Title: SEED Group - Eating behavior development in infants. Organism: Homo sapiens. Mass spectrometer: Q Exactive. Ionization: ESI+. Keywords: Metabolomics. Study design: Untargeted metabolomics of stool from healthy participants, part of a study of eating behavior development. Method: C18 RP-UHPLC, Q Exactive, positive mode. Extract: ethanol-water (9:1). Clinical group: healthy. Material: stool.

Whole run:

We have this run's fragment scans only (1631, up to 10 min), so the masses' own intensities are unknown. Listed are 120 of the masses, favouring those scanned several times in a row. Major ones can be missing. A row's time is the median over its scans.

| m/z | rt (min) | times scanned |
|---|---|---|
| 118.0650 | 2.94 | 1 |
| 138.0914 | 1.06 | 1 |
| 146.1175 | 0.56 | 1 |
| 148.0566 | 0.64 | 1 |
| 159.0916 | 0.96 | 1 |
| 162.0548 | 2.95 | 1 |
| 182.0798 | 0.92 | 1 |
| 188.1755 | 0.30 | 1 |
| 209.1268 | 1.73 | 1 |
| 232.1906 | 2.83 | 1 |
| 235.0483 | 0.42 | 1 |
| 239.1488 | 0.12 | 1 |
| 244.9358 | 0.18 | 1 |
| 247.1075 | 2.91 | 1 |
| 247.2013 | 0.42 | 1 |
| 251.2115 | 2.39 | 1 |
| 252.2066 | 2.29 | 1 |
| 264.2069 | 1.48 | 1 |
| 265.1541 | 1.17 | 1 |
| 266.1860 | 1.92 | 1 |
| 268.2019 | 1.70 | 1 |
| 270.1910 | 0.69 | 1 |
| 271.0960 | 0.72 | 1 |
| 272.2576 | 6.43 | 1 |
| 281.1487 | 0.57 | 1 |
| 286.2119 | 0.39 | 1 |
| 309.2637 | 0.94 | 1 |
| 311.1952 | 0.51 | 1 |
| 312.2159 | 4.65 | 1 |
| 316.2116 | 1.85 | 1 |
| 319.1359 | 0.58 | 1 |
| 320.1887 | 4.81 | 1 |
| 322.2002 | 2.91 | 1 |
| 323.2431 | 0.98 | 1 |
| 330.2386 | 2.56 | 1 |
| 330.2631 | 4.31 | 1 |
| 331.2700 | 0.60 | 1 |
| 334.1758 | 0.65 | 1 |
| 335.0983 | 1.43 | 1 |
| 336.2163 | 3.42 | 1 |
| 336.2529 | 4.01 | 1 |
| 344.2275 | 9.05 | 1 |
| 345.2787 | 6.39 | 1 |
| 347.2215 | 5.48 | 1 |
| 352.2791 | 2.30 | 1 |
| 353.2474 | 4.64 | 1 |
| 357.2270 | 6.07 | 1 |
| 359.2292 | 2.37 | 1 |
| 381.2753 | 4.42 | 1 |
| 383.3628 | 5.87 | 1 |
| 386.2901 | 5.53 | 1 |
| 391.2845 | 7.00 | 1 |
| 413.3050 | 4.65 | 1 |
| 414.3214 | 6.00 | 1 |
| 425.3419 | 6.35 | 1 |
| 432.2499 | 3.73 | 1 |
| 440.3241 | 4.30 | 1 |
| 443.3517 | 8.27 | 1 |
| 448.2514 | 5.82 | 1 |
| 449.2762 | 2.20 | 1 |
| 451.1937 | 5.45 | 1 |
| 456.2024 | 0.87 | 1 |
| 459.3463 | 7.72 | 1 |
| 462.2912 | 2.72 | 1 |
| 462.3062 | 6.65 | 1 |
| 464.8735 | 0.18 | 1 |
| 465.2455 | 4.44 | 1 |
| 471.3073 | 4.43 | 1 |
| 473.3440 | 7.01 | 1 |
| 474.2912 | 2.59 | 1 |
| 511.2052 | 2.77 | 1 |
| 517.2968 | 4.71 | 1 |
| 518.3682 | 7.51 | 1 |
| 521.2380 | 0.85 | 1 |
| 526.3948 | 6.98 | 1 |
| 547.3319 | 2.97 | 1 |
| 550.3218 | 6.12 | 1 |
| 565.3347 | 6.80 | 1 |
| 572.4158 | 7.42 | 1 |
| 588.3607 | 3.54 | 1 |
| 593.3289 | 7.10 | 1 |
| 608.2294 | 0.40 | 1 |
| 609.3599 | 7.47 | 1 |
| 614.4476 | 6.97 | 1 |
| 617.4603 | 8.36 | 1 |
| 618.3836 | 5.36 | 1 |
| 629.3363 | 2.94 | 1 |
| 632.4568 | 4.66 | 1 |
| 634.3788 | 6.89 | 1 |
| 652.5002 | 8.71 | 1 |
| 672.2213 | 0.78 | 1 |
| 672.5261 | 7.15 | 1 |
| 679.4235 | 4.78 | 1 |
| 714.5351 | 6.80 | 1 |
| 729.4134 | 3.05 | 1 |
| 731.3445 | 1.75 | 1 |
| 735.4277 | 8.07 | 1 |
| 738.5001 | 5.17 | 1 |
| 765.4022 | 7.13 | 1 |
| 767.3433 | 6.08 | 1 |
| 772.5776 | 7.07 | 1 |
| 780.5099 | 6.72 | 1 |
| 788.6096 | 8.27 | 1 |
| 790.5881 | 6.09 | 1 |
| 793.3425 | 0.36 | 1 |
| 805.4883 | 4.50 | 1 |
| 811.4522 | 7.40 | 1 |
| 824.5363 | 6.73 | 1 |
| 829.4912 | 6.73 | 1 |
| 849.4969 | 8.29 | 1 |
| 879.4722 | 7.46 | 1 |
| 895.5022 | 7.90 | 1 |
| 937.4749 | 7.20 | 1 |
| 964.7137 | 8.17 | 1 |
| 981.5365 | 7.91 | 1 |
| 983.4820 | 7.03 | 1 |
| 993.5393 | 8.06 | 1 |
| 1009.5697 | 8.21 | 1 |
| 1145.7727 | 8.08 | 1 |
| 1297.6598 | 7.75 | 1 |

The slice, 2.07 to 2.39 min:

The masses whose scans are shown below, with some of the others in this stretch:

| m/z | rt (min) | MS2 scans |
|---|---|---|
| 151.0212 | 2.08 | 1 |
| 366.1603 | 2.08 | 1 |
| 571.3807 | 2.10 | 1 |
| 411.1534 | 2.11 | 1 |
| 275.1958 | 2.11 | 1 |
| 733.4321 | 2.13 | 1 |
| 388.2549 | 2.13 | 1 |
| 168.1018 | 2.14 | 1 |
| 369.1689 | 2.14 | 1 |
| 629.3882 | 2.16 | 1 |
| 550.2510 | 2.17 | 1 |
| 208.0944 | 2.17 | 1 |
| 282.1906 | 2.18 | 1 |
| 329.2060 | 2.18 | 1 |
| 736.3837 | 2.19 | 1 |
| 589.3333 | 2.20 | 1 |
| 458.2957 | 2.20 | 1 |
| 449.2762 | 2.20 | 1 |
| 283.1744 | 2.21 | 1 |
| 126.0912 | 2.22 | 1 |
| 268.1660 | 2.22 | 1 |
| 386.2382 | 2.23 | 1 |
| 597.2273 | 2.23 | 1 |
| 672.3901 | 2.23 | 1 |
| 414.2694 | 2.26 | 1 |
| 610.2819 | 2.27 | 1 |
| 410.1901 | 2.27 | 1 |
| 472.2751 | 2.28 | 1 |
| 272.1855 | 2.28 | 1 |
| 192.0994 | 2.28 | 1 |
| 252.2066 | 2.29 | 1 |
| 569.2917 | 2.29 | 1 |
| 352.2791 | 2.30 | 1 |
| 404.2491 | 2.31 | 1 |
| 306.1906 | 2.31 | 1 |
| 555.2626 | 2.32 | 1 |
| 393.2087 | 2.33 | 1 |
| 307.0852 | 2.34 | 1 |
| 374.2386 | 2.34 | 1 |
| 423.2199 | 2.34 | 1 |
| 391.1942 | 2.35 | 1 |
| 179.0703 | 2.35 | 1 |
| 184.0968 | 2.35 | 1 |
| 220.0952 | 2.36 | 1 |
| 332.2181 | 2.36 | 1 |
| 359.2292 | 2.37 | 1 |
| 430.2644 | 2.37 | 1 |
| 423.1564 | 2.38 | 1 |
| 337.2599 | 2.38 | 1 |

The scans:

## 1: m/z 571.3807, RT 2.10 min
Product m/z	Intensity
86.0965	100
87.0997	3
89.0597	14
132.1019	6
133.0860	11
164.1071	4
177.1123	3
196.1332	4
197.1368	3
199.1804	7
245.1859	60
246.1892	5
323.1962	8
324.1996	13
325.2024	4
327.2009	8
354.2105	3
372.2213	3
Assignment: Fragments with one fitting formula: 89.0597 C4H9O2+, 86.0965 C5H12N+. Possible markers: 86.0965 (leucine or isoleucine immonium).

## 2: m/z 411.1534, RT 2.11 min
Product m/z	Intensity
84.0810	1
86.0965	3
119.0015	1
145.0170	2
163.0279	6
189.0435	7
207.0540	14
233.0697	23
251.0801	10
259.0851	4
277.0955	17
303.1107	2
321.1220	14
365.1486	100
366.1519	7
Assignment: Ranked ion formulas (unconfirmed): C14H27N4O8S+ 0.17. Mass differences fit CH2O2 to 365.1486.

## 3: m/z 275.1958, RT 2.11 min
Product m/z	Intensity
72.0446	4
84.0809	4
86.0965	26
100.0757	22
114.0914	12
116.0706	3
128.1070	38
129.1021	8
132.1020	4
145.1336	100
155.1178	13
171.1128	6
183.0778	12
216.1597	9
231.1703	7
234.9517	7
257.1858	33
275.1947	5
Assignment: C13H27N2O4+; most likely C13H26N2O4 as [M+H]+. No structure assigned. (p = 1.00).
Possible structures for C13H26N2O4 [M+H]+ (probability): CC(=O)NCCCCCNC(=O)C(O)C(C)(C)CO (in silico) (0.21); not listed (0.79)
Annotated peaks: 72.0446 = C3H6NO+; 84.0809 = C5H10N+; 86.0965 = C5H12N+; 100.0757 = C5H10NO+; 114.0914 = C6H12NO+; 128.1070 = C7H14NO+; 129.1021 = C6H13N2O+; 145.1336 = C7H17N2O+; 155.1178 = C8H15N2O+; 171.1128 = C8H15N2O2+; 216.1597 = C11H22NO3+ (loss of C2H5NO); 231.1703 = C11H23N2O3+ (loss of C2H4O); 257.1858 = C13H25N2O3+ (loss of H2O); 275.1947 = C13H27N2O4+ precursor

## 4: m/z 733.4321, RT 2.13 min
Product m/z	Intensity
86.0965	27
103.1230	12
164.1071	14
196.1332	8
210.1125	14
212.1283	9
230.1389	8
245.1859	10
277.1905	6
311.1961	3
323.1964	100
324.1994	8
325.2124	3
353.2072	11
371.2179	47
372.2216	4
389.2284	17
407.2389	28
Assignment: Ranked ion formulas (unconfirmed): C32H65N2O16+ 0.10. Fragments with one fitting formula: 103.1230 C5H15N2+, 86.0965 C5H12N+. Possible markers: 86.0965 (leucine or isoleucine immonium).

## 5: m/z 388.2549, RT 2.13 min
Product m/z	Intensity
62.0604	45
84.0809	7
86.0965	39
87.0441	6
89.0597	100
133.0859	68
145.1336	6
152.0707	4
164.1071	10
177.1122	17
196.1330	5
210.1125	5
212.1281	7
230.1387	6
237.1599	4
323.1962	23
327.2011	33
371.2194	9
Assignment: Ion formula C16H38NO9+; adduct and structure open. (p = 0.94). Class: Organooxygen compounds. A better scan would help confirm this.
Annotated peaks: 87.0441 = C4H7O2+; 89.0597 = C4H9O2+; 152.0707 = C8H10NO2+; 164.1071 = C10H14NO+; 177.1122 = C8H17O4+; 196.1330 = C11H18NO2+; 210.1125 = C11H16NO3+; 212.1281 = C11H18NO3+; 327.2011 = C14H31O8+ (loss of C2H7NO)

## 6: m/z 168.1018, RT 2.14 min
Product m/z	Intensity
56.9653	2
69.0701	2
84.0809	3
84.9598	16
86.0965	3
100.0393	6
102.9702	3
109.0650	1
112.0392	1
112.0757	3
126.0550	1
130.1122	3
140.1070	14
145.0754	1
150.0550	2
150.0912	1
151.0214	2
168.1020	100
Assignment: C9H14NO2+; most likely C9H13NO2 as [M+H]+. No structure assigned. (p = 0.72).
Annotated peaks: 69.0701 = C5H9+ (loss of C4H5NO2); 84.0809 = C5H10N+ (loss of C4H4O2); 86.0965 = C5H12N+ (loss of C4H2O2); 100.0393 = C4H6NO2+ (loss of C5H8); 109.0650 = C7H9O+ (loss of C2H5NO); 112.0392 = C5H6NO2+ (loss of C4H8); 112.0757 = C6H10NO+ (loss of C3H4O); 126.0550 = C6H8NO2+ (loss of C3H6); 140.1070 = C8H14NO+ (loss of CO); 150.0912 = C9H12NO+ (loss of H2O); 168.1020 = C9H14NO2+ precursor

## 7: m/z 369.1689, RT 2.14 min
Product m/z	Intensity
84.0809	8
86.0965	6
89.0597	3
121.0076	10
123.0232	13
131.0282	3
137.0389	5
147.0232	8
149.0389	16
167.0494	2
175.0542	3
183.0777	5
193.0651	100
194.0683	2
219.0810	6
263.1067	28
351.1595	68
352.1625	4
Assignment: Ranked ion formulas (unconfirmed): C16H26N4O4P+ 0.23. Mass differences fit H2O to 351.1595. Fragments with one fitting formula: 86.0965 C5H12N+, 84.0809 C5H10N+.

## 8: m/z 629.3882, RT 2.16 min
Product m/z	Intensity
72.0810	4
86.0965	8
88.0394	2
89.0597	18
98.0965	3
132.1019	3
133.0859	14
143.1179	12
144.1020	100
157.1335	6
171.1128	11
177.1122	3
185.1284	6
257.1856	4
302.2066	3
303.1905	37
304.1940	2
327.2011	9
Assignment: Fragments with one fitting formula: 144.1020 C7H14NO2+, 89.0597 C4H9O2+, 86.0965 C5H12N+. Possible markers: 89.0597 (polyethylene glycol unit).

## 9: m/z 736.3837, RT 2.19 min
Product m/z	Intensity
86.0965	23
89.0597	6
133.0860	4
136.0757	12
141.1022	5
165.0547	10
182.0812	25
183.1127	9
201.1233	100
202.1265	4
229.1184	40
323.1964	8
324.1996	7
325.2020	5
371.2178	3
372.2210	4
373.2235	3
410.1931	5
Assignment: Fragments with one fitting formula: 89.0597 C4H9O2+, 86.0965 C5H12N+. Possible markers: 86.0965 (leucine or isoleucine immonium).

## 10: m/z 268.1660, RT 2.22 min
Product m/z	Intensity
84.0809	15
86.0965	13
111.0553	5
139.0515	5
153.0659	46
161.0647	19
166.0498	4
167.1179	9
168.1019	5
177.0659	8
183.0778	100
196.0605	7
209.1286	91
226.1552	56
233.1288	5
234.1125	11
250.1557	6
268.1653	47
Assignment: Mass differences fit C2H2O to 226.1552. Fragments with one fitting formula: 86.0965 C5H12N+, 84.0809 C5H10N+. Possible markers: 84.0809 (lysine or pipecolate immonium).

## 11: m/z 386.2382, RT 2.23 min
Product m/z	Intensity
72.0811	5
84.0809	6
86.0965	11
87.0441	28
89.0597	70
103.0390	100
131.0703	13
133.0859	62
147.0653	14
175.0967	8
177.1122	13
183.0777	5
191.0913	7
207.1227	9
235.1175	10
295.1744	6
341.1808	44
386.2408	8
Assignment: C16H36NO9+; most likely C16H32O9 as [M+NH4]+. No structure assigned. (p = 0.96).
Possible structures for C16H32O9 [M+NH4]+ (probability): CCOC(=O)COCCOCCOCCOCCOCCOCCO (0.14); not listed (0.86)
Annotated peaks: 87.0441 = C4H7O2+; 89.0597 = C4H9O2+; 103.0390 = C4H7O3+; 131.0703 = C6H11O3+; 147.0653 = C6H11O4+; 175.0967 = C8H15O4+; 177.1122 = C8H17O4+; 191.0913 = C8H15O5+; 207.1227 = C9H19O5+; 295.1744 = C13H27O7+ (loss of C3H9NO2); 341.1808 = C14H29O9+ (loss of C2H7N); 386.2408 = C16H36NO9+ precursor

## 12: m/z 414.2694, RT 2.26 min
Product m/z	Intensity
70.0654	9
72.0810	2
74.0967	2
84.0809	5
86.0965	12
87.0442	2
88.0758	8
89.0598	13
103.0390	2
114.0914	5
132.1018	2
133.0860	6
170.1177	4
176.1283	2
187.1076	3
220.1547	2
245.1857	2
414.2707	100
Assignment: Ion formula probably C18H40NO9+. (p = 0.69).
Annotated peaks: 70.0654 = C4H8N+; 72.0810 = C4H10N+; 74.0967 = C4H12N+; 84.0809 = C5H10N+; 86.0965 = C5H12N+; 87.0442 = C4H7O2+; 88.0758 = C4H10NO+; 89.0598 = C4H9O2+; 103.0390 = C4H7O3+; 114.0914 = C6H12NO+; 132.1018 = C6H14NO2+; 170.1177 = C9H16NO2+; 176.1283 = C8H18NO3+; 220.1547 = C10H22NO4+; 414.2707 = C18H40NO9+ precursor

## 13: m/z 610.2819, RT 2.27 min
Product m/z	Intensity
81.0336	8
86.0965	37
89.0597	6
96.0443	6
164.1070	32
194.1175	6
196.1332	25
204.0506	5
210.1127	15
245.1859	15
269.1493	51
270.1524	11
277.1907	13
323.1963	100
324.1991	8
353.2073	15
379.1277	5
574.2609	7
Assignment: Fragments with one fitting formula: 89.0597 C4H9O2+, 86.0965 C5H12N+, 81.0336 C5H5O+. Possible markers: 86.0965 (leucine or isoleucine immonium).

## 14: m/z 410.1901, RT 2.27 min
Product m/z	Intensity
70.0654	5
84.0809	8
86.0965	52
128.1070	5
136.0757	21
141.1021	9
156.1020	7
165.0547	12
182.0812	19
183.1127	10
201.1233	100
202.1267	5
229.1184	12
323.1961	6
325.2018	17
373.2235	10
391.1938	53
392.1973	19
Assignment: [M+H]+ of C19H27N3O7; a weak lead is Asp-Ile-Tyr, CCC(C)C(NC(=O)C(N)CC(=O)O)C(=O)NC(Cc1ccc(O)cc1)C(=O)O or something close to it. (p = 0.52). Class: Polypeptides.
Possible structures for C19H27N3O7 [M+H]+ (probability): Asp-Ile-Tyr, CCC(C)C(NC(=O)C(N)CC(=O)O)C(=O)NC(Cc1ccc(O)cc1)C(=O)O (0.32); Asp-Leu-Tyr, CC(C)CC(NC(=O)C(N)CC(=O)O)C(=O)NC(Cc1ccc(O)cc1)C(=O)O (0.08); not listed (0.60)
Annotated peaks: 70.0654 = C4H8N+; 84.0809 = C5H10N+; 86.0965 = C5H12N+; 128.1070 = C7H14NO+; 136.0757 = C8H10NO+; 141.1021 = C7H13N2O+; 156.1020 = C8H14NO2+; 165.0547 = C9H9O3+; 182.0812 = C9H12NO3+; 183.1127 = C9H15N2O2+; 201.1233 = C9H17N2O3+; 229.1184 = C10H17N2O4+; 323.1961 = C17H27N2O4+ (loss of C2HNO3)

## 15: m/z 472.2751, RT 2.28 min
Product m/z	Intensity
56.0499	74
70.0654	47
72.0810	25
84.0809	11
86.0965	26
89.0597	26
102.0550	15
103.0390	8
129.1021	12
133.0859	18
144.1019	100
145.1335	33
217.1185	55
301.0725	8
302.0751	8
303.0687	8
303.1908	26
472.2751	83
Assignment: Ion formula probably C21H38N5O7+. (p = 0.58).
Possible structures for C21H37N5O7 [M+H]+ (probability): C[N+](C)(C)CC(CC(=O)[O-])OC(=O)CN1CCN(CC(=O)O)CCN2CCN(CC1)CC2=O (in silico) (0.14); not listed (0.86)
Annotated peaks: 56.0499 = C3H6N+; 70.0654 = C4H8N+; 72.0810 = C4H10N+; 84.0809 = C5H10N+; 86.0965 = C5H12N+; 89.0597 = C4H9O2+; 102.0550 = C4H8NO2+; 103.0390 = C4H7O3+; 129.1021 = C6H13N2O+; 144.1019 = C7H14NO2+; 145.1335 = C7H17N2O+; 217.1185 = C9H17N2O4+; 303.1908 = C14H27N2O5+; 472.2751 = C21H38N5O7+ precursor

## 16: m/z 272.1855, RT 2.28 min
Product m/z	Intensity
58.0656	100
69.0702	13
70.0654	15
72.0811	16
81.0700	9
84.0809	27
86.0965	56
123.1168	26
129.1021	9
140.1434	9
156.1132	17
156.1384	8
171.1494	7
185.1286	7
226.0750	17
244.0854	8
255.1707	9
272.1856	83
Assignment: C14H26NO4+; most likely C14H25NO4 as [M+H]+. No structure assigned. (p = 0.94).
Possible structures for C14H25NO4 [M+H]+ (probability): CC1(C)CC(OC(=O)CCCC(=O)O)CC(C)(C)N1 (0.38); COC(=O)CCC(=O)OC1CC(C)(C)NC(C)(C)C1 (0.12); CC(CC(=O)OC1CC(C)(C)NC(C)(C)C1)C(=O)O (0.05); not listed (0.45)
Annotated peaks: 58.0656 = C3H8N+; 69.0702 = C5H9+; 70.0654 = C4H8N+; 72.0811 = C4H10N+; 81.0700 = C6H9+; 84.0809 = C5H10N+; 86.0965 = C5H12N+; 123.1168 = C9H15+; 140.1434 = C9H18N+; 156.1384 = C9H18NO+; 272.1856 = C14H26NO4+ precursor

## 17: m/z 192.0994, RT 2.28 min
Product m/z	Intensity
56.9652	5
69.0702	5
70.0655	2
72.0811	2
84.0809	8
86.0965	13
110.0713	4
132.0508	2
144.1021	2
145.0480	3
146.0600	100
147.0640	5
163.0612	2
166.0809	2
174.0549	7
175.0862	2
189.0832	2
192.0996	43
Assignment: Ion formula C9H15NNaO2+; adduct and structure open. Another ion of the same compound would help confirm this. Much of the strong signal is not assigned to this ion.

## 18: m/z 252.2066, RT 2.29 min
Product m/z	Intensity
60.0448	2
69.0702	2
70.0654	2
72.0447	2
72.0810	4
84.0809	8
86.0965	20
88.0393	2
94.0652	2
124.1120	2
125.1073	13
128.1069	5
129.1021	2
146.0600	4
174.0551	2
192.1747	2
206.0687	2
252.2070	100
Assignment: Ranked ion formulas (unconfirmed): C14H26N3O+ 0.26. Fragments with one fitting formula: 125.1073 C7H13N2+, 124.1120 C8H14N+, 94.0652 C6H8N+, 86.0965 C5H12N+, 84.0809 C5H10N+, 72.0810 C4H10N+, 72.0447 C3H6NO+, 70.0654 C4H8N+, 69.0702 C5H9+, 60.0448 C2H6NO+. Possible markers: 86.0965 (leucine or isoleucine immonium), 84.0809 (lysine or pipecolate immonium).

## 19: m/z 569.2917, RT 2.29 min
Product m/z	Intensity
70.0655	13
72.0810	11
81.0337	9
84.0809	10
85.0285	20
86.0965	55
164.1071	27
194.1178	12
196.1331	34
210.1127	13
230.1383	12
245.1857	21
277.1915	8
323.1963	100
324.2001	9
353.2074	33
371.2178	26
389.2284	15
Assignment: Mass differences fit C6H12O6 to 389.2284, C12H20O10 to 245.1857. Fragments with one fitting formula: 164.1071 C10H14NO+, 86.0965 C5H12N+, 85.0285 C4H5O2+, 84.0809 C5H10N+, 81.0337 C5H5O+, 72.0810 C4H10N+, 70.0655 C4H8N+. Possible markers: 86.0965 (leucine or isoleucine immonium).

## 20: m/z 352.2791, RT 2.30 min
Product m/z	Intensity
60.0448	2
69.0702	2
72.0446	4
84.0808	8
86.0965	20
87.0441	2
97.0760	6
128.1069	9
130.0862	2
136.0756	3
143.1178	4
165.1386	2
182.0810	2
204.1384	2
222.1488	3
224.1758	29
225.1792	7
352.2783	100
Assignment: Fragments with one fitting formula: 165.1386 C10H17N2+, 97.0760 C5H9N2+, 87.0441 C4H7O2+, 86.0965 C5H12N+, 84.0808 C5H10N+, 72.0446 C3H6NO+, 69.0702 C5H9+, 60.0448 C2H6NO+. Possible markers: 86.0965 (leucine or isoleucine immonium), 84.0808 (lysine or pipecolate immonium).

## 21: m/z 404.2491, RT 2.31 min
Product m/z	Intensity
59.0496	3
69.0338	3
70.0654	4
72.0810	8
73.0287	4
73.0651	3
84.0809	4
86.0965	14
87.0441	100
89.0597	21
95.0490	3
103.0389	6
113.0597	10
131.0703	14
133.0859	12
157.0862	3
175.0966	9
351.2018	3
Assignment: Ion formula probably C16H38NO10+. Another ion of the same compound would help confirm this. (p = 0.80).
Annotated peaks: 70.0654 = C4H8N+; 72.0810 = C4H10N+; 73.0287 = C3H5O2+; 84.0809 = C5H10N+; 86.0965 = C5H12N+; 87.0441 = C4H7O2+; 89.0597 = C4H9O2+; 103.0389 = C4H7O3+; 113.0597 = C6H9O2+; 131.0703 = C6H11O3+; 175.0966 = C8H15O4+

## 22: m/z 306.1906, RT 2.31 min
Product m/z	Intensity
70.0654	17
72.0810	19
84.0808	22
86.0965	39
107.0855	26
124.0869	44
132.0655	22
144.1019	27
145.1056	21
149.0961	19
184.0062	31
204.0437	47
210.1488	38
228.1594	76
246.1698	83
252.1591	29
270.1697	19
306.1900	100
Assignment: Ion formula probably C14H28NO6+. (p = 0.64).
Annotated peaks: 70.0654 = C4H8N+; 72.0810 = C4H10N+; 84.0808 = C5H10N+; 86.0965 = C5H12N+; 107.0855 = C8H11+; 132.0655 = C5H10NO3+; 144.1019 = C7H14NO2+; 149.0961 = C10H13O+; 210.1488 = C12H20NO2+; 228.1594 = C12H22NO3+ (loss of C2H6O3); 246.1698 = C12H24NO4+ (loss of C2H4O2); 252.1591 = C14H22NO3+ (loss of 3 H2O); 270.1697 = C14H24NO4+ (loss of 2 H2O); 306.1900 = C14H28NO6+ precursor

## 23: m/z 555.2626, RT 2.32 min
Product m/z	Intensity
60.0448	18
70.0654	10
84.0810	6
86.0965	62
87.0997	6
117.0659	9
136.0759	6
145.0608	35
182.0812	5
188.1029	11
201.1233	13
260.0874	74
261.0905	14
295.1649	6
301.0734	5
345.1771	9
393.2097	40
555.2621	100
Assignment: Mass differences fit C6H10O5 to 393.2097. Fragments with one fitting formula: 145.0608 C5H9N2O3+, 136.0759 C8H10NO+, 117.0659 C4H9N2O2+, 86.0965 C5H12N+, 84.0810 C5H10N+, 70.0654 C4H8N+, 60.0448 C2H6NO+. Possible markers: 86.0965 (leucine or isoleucine immonium).

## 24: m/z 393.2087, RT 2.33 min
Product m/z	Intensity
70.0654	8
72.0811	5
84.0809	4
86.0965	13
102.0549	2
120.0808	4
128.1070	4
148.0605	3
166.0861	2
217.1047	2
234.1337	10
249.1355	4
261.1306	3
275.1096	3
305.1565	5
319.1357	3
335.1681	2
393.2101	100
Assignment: Fragments with one fitting formula: 120.0808 C8H10N+, 102.0549 C4H8NO2+, 86.0965 C5H12N+, 84.0809 C5H10N+, 72.0811 C4H10N+, 70.0654 C4H8N+. Possible markers: 120.0808 (phenylalanine immonium), 86.0965 (leucine or isoleucine immonium), 84.0809 (lysine or pipecolate immonium).

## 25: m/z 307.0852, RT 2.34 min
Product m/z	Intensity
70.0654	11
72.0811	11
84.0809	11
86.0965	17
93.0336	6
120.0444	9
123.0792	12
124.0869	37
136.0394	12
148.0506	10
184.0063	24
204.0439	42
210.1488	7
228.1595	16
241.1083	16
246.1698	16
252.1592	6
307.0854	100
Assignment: [M+H]+ of C13H14N4O3S; a weak lead is Cc1cc(C)nc(NS(=O)(=O)c2ccc(NC=O)cc2)n1 or something close to it. (p = 0.51). Class: Benzene and substituted derivatives.
Possible structures for C13H14N4O3S [M+H]+ (probability): Cc1cc(C)nc(NS(=O)(=O)c2ccc(NC=O)cc2)n1 (0.41); formylsulfamethin, Cc1cc(NS(=O)(=O)c2ccc(NC=O)cc2)nc(C)n1 (0.08); C=Nc1ccc(S(=O)(=O)Nc2nc(C)cc(C)n2)cc1O (in silico) (0.03); not listed (0.48)
Annotated peaks: 70.0654 = C4H8N+; 72.0811 = C4H10N+; 84.0809 = C5H10N+; 93.0336 = C6H5O+; 120.0444 = C7H6NO+; 123.0792 = C6H9N3+•; 124.0869 = C6H10N3+; 136.0394 = C7H6NO2+; 148.0506 = C7H6N3O+; 184.0063 = C7H6NO3S+; 204.0439 = C6H10N3O3S+; 241.1083 = C13H13N4O+ (loss of H2O2S); 307.0854 = C13H15N4O3S+ precursor

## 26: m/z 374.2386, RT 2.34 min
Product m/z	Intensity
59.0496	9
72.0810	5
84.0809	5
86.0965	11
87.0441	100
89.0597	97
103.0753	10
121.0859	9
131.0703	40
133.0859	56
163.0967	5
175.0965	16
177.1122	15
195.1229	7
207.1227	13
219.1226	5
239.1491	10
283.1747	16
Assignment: C15H36NO9+; most likely C15H32O9 as [M+NH4]+. No structure assigned. (p = 0.94). Class: Organooxygen compounds.
Possible structures for C15H32O9 [M+NH4]+ (probability): OCCOCCOCCOCCOCCOCCOCC(O)CO (0.16); not listed (0.84)
Annotated peaks: 59.0496 = C3H7O+; 87.0441 = C4H7O2+; 89.0597 = C4H9O2+; 103.0753 = C5H11O2+; 131.0703 = C6H11O3+; 163.0967 = C7H15O4+; 175.0965 = C8H15O4+; 177.1122 = C8H17O4+; 195.1229 = C8H19O5+; 239.1491 = C10H23O6+; 283.1747 = C12H27O7+ (loss of C3H9NO2)

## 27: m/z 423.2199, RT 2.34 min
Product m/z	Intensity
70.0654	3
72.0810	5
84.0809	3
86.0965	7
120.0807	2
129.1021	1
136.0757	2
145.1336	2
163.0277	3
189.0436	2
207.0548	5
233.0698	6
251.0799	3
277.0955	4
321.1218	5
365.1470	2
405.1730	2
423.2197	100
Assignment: Fragments with one fitting formula: 145.1336 C7H17N2O+, 120.0807 C8H10N+, 86.0965 C5H12N+, 84.0809 C5H10N+, 72.0810 C4H10N+, 70.0654 C4H8N+. Possible markers: 120.0807 (phenylalanine immonium), 86.0965 (leucine or isoleucine immonium), 84.0809 (lysine or pipecolate immonium).

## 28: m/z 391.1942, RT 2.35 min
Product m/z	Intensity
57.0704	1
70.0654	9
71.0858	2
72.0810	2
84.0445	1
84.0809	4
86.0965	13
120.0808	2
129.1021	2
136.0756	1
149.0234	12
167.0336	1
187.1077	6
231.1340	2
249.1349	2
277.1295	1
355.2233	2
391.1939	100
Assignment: Fragments with one fitting formula: 120.0808 C8H10N+, 86.0965 C5H12N+, 84.0809 C5H10N+, 84.0445 C4H6NO+, 72.0810 C4H10N+, 71.0858 C5H11+, 70.0654 C4H8N+, 57.0704 C4H9+. Possible markers: 120.0808 (phenylalanine immonium), 86.0965 (leucine or isoleucine immonium), 84.0809 (lysine or pipecolate immonium).

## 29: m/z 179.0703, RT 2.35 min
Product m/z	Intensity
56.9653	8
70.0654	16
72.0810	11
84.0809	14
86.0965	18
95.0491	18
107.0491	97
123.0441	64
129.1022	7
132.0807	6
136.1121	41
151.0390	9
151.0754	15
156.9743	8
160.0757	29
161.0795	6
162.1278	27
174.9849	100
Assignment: Mass differences fit CO to 151.0754. Fragments with one fitting formula: 72.0810 C4H10N+, 70.0654 C4H8N+. Possible markers: 70.0654 (proline immonium).

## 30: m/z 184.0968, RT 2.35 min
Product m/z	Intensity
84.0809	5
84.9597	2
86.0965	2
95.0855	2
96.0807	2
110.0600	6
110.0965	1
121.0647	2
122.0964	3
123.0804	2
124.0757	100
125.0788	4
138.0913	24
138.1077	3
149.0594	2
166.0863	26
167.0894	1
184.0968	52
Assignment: C9H14NO3+; most likely C9H13NO3 as [M+H]+. No structure assigned. (p = 0.92).
Possible structures for C9H13NO3 [M+H]+ (probability): CC1(C)OC(=O)C2C(=O)NCCC21 (0.07); O=C(O)CC12CCCN1C(=O)CC2 (in silico) (0.04); not listed (0.89)
Annotated peaks: 84.0809 = C5H10N+; 110.0600 = C6H8NO+ (loss of C3H6O2); 124.0757 = C7H10NO+ (loss of C2H4O2); 138.0913 = C8H12NO+ (loss of CH2O2); 166.0863 = C9H12NO2+ (loss of H2O); 184.0968 = C9H14NO3+ precursor

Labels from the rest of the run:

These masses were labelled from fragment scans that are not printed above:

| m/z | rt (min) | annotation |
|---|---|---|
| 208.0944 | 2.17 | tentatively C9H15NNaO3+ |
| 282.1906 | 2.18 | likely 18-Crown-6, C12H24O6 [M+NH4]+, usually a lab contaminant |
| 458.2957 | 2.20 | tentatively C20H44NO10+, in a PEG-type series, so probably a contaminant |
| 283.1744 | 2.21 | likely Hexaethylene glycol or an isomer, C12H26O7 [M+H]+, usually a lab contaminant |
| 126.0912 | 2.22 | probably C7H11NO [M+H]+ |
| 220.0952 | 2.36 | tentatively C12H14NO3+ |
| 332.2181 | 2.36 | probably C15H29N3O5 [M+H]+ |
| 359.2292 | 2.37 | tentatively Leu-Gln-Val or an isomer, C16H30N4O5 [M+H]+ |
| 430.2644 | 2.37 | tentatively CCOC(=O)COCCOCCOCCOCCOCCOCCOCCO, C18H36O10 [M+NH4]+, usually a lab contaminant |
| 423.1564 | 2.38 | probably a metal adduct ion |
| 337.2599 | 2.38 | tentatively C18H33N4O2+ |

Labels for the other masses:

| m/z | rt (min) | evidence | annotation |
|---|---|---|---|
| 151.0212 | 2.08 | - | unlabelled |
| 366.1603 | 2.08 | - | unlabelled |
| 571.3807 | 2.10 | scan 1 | unlabelled |
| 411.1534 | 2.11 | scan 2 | unlabelled |
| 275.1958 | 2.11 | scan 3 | probably C13H26N2O4 [M+H]+ |
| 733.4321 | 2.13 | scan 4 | unlabelled |
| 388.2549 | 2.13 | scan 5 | probably C16H38NO9+ |
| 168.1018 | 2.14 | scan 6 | probably C9H13NO2 [M+H]+ |
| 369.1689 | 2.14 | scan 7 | unlabelled |
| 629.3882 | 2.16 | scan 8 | unlabelled |
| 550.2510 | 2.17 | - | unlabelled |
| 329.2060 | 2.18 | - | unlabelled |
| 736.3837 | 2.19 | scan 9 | unlabelled |
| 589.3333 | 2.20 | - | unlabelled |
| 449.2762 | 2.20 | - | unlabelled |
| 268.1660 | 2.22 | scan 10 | unlabelled |
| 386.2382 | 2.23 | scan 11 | probably C16H32O9 [M+NH4]+, in a PEG-type series, so probably a contaminant |
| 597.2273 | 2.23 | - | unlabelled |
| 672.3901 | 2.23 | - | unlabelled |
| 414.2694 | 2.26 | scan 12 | tentatively C18H40NO9+, in a PEG-type series, so probably a contaminant |
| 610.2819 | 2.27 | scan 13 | unlabelled |
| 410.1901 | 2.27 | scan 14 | tentatively Asp-Ile-Tyr or an isomer, C19H27N3O7 [M+H]+ |
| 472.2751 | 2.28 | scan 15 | tentatively C21H38N5O7+ |
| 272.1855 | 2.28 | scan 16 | probably C14H25NO4 [M+H]+ |
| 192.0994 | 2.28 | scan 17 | probably C9H15NNaO2+ (the spectrum may be mixed) |
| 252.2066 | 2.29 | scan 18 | unlabelled |
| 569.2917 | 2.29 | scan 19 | unlabelled |
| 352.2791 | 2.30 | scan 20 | unlabelled |
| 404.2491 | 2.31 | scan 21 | tentatively C16H38NO10+ |
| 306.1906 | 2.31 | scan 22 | tentatively C14H28NO6+ |
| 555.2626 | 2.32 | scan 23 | unlabelled |
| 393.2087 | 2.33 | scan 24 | unlabelled |
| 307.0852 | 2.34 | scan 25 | tentatively Cc1cc(C)nc(NS(=O)(=O)c2ccc(NC=O)cc2)n1 or an isomer, C13H14N4O3S [M+H]+ |
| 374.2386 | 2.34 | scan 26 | probably C15H32O9 [M+NH4]+ |
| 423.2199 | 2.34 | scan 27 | unlabelled |
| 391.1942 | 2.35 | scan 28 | unlabelled |
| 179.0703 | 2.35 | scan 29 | unlabelled |
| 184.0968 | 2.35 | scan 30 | probably C9H13NO3 [M+H]+ |